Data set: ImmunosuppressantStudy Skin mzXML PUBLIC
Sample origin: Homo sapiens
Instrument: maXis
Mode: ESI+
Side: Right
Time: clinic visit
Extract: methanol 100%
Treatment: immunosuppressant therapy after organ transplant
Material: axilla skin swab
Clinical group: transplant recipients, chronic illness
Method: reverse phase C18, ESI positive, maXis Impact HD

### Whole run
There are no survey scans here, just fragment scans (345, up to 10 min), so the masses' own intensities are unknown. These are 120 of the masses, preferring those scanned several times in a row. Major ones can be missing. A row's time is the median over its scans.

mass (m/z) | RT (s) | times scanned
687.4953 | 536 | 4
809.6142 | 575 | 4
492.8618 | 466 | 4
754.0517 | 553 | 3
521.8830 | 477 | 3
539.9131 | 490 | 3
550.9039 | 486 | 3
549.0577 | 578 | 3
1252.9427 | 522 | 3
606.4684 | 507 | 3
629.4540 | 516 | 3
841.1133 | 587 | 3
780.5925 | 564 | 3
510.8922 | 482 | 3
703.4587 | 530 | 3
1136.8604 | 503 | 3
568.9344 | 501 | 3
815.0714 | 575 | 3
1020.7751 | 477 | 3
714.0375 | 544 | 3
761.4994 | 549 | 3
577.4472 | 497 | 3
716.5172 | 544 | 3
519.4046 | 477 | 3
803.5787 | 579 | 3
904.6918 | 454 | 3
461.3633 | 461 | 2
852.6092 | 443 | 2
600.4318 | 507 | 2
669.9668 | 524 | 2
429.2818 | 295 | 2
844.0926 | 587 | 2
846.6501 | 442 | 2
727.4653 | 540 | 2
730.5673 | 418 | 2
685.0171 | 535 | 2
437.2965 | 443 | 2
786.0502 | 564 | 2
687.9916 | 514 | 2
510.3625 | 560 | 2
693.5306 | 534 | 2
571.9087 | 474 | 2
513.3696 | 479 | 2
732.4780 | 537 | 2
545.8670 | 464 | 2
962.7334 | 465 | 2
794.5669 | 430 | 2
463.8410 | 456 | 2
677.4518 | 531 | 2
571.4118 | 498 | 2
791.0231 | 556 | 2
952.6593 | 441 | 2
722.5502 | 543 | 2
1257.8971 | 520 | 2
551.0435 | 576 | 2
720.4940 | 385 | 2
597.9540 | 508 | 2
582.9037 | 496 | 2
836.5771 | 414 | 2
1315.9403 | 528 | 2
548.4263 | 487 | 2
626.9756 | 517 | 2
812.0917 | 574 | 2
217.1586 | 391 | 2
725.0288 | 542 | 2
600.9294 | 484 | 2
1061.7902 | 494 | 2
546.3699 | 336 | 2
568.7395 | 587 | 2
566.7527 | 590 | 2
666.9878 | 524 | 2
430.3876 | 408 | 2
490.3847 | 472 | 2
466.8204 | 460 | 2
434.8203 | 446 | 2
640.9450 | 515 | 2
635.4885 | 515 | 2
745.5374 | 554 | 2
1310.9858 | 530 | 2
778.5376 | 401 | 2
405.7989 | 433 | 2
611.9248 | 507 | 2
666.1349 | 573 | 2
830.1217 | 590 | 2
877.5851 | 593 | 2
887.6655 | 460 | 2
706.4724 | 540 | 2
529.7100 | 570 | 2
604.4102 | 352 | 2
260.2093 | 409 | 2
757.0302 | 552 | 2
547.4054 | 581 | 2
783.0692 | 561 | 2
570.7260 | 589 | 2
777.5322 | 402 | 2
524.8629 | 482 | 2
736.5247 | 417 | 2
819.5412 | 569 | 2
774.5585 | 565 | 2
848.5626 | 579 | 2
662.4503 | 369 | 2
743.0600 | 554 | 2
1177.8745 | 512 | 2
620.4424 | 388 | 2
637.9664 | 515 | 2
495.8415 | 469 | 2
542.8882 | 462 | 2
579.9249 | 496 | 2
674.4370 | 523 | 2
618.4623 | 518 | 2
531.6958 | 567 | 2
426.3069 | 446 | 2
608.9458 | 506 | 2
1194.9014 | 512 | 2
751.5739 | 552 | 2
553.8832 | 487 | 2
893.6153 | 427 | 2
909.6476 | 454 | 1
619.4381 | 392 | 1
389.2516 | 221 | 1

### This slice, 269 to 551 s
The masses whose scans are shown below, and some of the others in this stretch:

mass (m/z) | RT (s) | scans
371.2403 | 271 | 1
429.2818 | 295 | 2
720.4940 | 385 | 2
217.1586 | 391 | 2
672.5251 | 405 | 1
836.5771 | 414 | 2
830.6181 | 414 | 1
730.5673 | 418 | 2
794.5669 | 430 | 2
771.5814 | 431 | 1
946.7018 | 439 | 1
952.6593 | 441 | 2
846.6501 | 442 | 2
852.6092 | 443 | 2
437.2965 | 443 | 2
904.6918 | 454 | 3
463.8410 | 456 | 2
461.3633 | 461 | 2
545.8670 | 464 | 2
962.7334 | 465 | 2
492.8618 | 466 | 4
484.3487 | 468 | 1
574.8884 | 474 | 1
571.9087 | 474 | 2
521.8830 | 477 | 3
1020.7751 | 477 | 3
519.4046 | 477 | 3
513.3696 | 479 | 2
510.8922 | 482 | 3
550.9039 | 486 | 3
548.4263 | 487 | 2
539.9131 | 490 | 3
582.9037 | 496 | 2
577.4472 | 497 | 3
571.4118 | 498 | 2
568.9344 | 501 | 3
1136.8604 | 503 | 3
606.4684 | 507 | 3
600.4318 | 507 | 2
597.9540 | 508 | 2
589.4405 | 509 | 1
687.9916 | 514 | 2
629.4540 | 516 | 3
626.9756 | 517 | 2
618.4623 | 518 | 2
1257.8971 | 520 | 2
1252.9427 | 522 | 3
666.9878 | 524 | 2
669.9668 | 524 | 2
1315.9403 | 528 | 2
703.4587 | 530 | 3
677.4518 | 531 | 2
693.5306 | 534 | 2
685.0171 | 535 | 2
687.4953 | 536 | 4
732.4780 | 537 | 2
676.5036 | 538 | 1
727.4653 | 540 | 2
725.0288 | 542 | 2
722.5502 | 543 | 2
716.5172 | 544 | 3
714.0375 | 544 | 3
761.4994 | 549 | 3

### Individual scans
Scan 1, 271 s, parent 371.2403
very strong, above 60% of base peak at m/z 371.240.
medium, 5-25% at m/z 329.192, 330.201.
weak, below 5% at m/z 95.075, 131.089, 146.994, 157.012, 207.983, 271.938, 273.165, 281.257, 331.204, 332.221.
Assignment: Best ion formula, uncertain: C18H36NaO6+.

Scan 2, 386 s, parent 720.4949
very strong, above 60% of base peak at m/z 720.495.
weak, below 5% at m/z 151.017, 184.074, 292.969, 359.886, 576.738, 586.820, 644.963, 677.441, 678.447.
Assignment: Best ion formula, uncertain: C41H71NO7P+.

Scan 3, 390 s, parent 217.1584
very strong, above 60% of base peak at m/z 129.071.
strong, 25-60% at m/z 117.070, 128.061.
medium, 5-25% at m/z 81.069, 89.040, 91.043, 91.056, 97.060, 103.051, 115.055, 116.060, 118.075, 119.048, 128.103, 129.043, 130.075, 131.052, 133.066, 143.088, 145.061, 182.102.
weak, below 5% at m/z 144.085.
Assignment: Composition C15H21O+; not identified further.

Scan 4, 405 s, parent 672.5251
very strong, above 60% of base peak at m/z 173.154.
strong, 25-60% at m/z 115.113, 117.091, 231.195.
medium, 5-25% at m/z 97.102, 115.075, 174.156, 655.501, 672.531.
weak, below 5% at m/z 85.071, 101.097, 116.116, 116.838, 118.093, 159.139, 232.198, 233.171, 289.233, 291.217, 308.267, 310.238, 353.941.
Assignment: Ion C34H74NO11+, likely [M+NH4]+ of C34H70O11; structure open.
Annotated peaks: m/z 115.075 C6H11O2+; m/z 115.113 C7H15O+; m/z 117.091 C6H13O2+; m/z 231.195 C13H27O3+; m/z 655.501 C34H71O11+ (loss of NH3); m/z 672.531 C34H74NO11+ (precursor)
Candidates for C34H70O11 [M+NH4]+, with the chance of each: CCCCOC(C)COC(C)COC(C)COC(C)COC(C)COC(C)COC(C)COC(C)COC(C)COC(C)CO: 0.15; CCCCOCC(C)OCC(C)OCC(C)OCC(C)OCC(C)OCC(C)OCC(C)OCC(C)OCC(C)OCC(C)O (in silico): 0.12; not listed: 0.73

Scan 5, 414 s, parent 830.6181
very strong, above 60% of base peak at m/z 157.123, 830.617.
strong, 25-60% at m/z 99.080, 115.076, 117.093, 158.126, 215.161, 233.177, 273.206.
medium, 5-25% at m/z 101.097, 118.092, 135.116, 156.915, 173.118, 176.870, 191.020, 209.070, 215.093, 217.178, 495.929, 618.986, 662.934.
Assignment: Best ion formula, uncertain: C42H88NO14+. This spectrum alone may not be enough to confirm it.
Annotated peaks: m/z 99.080 C6H11O+; m/z 101.097 C6H13O+; m/z 115.076 C6H11O2+; m/z 135.116 C10H15+; m/z 157.123 C9H17O2+; m/z 173.118 C9H17O3+; m/z 191.020 C6H7O7+; m/z 215.093 C13H13NO2+•; m/z 233.177 C15H23NO+•; m/z 273.206 C15H29O4+; m/z 830.617 C42H88NO14+ (precursor)

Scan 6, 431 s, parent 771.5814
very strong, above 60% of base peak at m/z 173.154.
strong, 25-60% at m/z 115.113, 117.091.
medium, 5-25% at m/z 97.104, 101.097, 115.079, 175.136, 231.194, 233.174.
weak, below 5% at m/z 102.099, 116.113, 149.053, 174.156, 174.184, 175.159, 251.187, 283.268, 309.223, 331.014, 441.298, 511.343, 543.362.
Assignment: Ion C40H83O13+, likely [M+H]+ of C40H82O13; structure open.
Annotated peaks: m/z 115.113 C7H15O+; m/z 117.091 C6H13O2+; m/z 231.194 C13H27O3+; m/z 233.174 C12H25O4+; m/z 309.223 C22H29O+
Candidates for C40H82O13 [M+H]+, with the chance of each: CCCCOCC(C)OCC(C)OCC(C)OCC(C)OCC(C)OCC(C)OCC(C)OCC(C)OCC(C)OCC(C)OCC(C)OCC(C)O: 0.34; CCCCOC(C)COC(C)COC(C)COC(C)COC(C)COC(C)COC(C)COC(C)COC(C)COC(C)COC(C)COC(C)CO: 0.31; CCCCOCCCOCCCOCCCOCCCOCCCOCCCOCCCOCCCOCCCOCCCOCCCOCCCO: 0.05; not listed: 0.30

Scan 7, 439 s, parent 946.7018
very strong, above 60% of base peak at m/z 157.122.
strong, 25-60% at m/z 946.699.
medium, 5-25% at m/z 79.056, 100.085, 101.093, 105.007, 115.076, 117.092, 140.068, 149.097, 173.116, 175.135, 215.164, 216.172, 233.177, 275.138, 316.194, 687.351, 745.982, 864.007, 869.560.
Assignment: Low-mass fragments fit 149.097 C10H13O+, 115.076 C6H11O2+.

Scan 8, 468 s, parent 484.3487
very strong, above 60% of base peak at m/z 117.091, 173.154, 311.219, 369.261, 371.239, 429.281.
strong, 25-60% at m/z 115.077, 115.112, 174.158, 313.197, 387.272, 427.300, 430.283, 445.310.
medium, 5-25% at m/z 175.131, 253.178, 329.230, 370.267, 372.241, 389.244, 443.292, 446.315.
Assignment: Low-mass fragments fit 117.091 C6H13O2+, 115.112 C7H15O+.

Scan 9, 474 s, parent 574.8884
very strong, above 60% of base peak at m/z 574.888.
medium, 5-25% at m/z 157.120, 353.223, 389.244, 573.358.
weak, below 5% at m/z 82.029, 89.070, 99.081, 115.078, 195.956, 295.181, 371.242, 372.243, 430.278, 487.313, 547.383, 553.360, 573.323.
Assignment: Low-mass fragments fit 99.081 C6H11O+, 82.029 C4H4NO+.

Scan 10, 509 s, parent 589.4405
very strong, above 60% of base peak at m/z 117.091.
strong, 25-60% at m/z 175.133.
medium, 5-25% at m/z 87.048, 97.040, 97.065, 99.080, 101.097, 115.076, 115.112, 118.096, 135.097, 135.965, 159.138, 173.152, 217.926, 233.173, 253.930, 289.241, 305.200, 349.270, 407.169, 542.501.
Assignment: Low-mass fragments fit 115.076 C6H11O2+, 101.097 C6H13O+, 97.040 C4H5N2O+.

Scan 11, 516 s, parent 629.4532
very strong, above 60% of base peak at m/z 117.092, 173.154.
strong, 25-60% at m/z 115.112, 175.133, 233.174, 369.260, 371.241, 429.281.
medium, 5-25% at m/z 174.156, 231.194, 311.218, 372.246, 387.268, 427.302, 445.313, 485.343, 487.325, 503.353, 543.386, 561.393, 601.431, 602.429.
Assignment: Precursor loses C5H8 to 561.393. Low-mass fragments fit 117.092 C6H13O2+, 115.112 C7H15O+.

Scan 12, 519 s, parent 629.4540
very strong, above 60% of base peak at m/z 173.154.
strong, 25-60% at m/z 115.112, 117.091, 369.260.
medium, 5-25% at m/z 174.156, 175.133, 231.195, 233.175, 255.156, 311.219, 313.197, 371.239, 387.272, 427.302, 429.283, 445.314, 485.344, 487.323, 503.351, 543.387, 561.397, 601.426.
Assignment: Low-mass fragments fit 115.112 C7H15O+.

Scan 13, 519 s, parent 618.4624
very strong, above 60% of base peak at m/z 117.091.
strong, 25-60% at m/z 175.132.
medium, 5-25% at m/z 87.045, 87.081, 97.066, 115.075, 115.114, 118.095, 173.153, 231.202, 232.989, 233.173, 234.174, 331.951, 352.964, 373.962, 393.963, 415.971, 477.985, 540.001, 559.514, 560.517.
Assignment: Low-mass fragments fit 87.081 C5H11O+, 87.045 C4H7O2+.

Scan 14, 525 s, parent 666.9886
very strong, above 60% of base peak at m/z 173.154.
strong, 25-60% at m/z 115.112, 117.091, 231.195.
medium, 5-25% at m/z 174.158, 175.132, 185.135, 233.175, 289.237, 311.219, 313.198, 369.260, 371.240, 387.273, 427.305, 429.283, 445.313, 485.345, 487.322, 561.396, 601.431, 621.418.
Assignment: Low-mass fragments fit 117.091 C6H13O2+, 115.112 C7H15O+.

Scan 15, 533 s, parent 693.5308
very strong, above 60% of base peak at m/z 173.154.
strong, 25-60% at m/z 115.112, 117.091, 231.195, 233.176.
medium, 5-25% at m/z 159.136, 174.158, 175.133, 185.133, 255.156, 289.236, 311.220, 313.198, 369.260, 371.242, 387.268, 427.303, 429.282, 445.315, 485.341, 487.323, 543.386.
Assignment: Low-mass fragments fit 117.091 C6H13O2+, 115.112 C7H15O+.

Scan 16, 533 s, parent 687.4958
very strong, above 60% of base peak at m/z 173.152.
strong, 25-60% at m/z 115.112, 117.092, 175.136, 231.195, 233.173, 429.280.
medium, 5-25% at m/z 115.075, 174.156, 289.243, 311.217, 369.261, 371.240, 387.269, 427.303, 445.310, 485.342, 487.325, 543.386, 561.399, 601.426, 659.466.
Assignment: Precursor loses C2H4 to 659.466. Low-mass fragments fit 117.092 C6H13O2+.

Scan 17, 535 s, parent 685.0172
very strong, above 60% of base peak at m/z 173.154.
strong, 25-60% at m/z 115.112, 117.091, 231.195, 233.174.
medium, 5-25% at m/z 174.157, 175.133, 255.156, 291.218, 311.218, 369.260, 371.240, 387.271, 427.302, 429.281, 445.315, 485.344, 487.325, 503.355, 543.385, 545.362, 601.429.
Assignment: Low-mass fragments fit 117.091 C6H13O2+, 115.112 C7H15O+.

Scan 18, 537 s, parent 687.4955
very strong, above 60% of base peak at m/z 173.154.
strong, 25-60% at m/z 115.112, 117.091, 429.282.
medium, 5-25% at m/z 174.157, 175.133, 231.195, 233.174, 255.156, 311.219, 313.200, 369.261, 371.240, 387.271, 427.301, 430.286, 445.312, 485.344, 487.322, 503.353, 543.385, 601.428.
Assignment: Low-mass fragments fit 117.091 C6H13O2+, 115.112 C7H15O+.

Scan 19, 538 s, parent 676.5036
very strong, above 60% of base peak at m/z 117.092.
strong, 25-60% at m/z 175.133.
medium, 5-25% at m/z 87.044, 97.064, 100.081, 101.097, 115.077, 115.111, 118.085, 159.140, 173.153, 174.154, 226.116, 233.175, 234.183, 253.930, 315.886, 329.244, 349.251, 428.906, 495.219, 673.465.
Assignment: Low-mass fragments fit 117.092 C6H13O2+, 101.097 C6H13O+, 87.044 C4H7O2+.

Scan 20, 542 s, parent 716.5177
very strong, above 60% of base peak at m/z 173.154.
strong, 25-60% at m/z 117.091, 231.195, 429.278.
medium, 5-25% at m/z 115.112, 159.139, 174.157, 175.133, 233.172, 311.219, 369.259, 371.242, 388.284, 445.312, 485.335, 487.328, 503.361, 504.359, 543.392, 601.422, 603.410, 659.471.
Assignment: Low-mass fragments fit 159.139 C9H19O2+, 115.112 C7H15O+.

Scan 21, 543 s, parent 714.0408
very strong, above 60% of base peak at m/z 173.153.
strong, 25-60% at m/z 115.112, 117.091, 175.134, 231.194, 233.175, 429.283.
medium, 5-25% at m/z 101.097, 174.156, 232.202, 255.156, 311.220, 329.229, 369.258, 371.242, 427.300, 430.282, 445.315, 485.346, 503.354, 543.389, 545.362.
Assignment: Low-mass fragments fit 115.112 C7H15O+, 101.097 C6H13O+.

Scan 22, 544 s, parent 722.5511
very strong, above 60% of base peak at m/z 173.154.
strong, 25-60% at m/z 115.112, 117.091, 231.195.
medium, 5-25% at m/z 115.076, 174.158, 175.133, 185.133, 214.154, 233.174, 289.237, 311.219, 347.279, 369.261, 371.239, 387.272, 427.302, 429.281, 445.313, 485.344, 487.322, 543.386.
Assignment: Low-mass fragments fit 115.112 C7H15O+, 115.076 C6H11O2+.

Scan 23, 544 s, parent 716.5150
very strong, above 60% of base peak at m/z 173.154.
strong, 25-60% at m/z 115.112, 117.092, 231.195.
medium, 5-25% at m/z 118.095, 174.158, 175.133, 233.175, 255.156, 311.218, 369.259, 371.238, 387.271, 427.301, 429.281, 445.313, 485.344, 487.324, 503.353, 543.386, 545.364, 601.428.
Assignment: Low-mass fragments fit 117.092 C6H13O2+, 115.112 C7H15O+.

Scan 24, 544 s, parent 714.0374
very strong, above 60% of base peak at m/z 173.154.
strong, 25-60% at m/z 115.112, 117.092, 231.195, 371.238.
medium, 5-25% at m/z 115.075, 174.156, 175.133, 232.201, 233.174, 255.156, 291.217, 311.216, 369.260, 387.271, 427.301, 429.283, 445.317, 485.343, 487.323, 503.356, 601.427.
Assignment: Low-mass fragments fit 117.092 C6H13O2+, 115.112 C7H15O+.

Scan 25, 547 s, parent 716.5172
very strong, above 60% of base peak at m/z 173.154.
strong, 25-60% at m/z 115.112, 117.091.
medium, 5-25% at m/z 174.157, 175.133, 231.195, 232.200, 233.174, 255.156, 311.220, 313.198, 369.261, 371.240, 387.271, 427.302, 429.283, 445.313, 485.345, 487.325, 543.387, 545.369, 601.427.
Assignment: Low-mass fragments fit 117.091 C6H13O2+, 115.112 C7H15O+.

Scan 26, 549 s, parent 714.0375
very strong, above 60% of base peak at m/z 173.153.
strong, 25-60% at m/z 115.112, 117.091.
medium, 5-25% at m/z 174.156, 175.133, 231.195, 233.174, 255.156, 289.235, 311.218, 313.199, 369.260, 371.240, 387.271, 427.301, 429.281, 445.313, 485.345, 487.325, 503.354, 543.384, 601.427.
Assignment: Low-mass fragments fit 115.112 C7H15O+.

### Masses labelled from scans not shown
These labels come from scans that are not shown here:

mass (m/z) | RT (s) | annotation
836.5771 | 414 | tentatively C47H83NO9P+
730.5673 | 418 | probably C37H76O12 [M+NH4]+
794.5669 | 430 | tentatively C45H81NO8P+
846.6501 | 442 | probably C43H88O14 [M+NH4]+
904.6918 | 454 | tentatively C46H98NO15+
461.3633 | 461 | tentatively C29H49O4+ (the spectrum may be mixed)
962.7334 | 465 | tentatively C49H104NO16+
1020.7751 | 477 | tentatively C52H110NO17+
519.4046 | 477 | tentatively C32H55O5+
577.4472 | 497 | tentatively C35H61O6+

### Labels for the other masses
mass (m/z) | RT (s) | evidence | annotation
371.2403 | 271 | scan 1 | tentatively C18H36NaO6+
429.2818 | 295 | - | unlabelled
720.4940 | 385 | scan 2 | tentatively C41H71NO7P+
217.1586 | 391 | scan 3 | probably C15H21O+
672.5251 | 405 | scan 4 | probably C34H70O11 [M+NH4]+
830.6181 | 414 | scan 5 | tentatively C42H88NO14+
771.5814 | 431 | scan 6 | probably C40H82O13 [M+H]+
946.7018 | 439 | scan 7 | unlabelled
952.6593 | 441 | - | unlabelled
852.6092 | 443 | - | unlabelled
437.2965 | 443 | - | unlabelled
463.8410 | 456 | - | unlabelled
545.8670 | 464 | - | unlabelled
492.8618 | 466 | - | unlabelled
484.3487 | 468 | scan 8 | unlabelled
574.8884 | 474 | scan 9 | unlabelled
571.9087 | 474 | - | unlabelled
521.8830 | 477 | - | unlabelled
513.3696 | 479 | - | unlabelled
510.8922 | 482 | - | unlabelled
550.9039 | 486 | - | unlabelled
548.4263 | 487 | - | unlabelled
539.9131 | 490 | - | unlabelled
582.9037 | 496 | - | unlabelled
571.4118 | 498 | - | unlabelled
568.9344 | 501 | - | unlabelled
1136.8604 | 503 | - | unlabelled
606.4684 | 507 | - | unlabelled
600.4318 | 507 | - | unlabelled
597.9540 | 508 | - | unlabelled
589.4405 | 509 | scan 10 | unlabelled
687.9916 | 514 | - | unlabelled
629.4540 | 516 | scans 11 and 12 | unlabelled
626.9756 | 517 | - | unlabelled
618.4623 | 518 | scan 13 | unlabelled
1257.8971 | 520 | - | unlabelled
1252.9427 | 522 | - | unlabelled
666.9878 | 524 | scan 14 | unlabelled
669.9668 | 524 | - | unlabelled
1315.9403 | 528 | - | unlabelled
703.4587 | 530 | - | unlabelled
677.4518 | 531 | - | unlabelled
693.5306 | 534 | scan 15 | unlabelled
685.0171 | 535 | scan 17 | unlabelled
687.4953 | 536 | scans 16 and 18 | unlabelled
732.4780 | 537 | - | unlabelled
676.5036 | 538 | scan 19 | unlabelled
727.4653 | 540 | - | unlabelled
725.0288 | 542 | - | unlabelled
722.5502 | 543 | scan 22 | unlabelled
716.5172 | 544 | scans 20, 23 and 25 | unlabelled
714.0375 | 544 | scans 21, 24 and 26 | unlabelled
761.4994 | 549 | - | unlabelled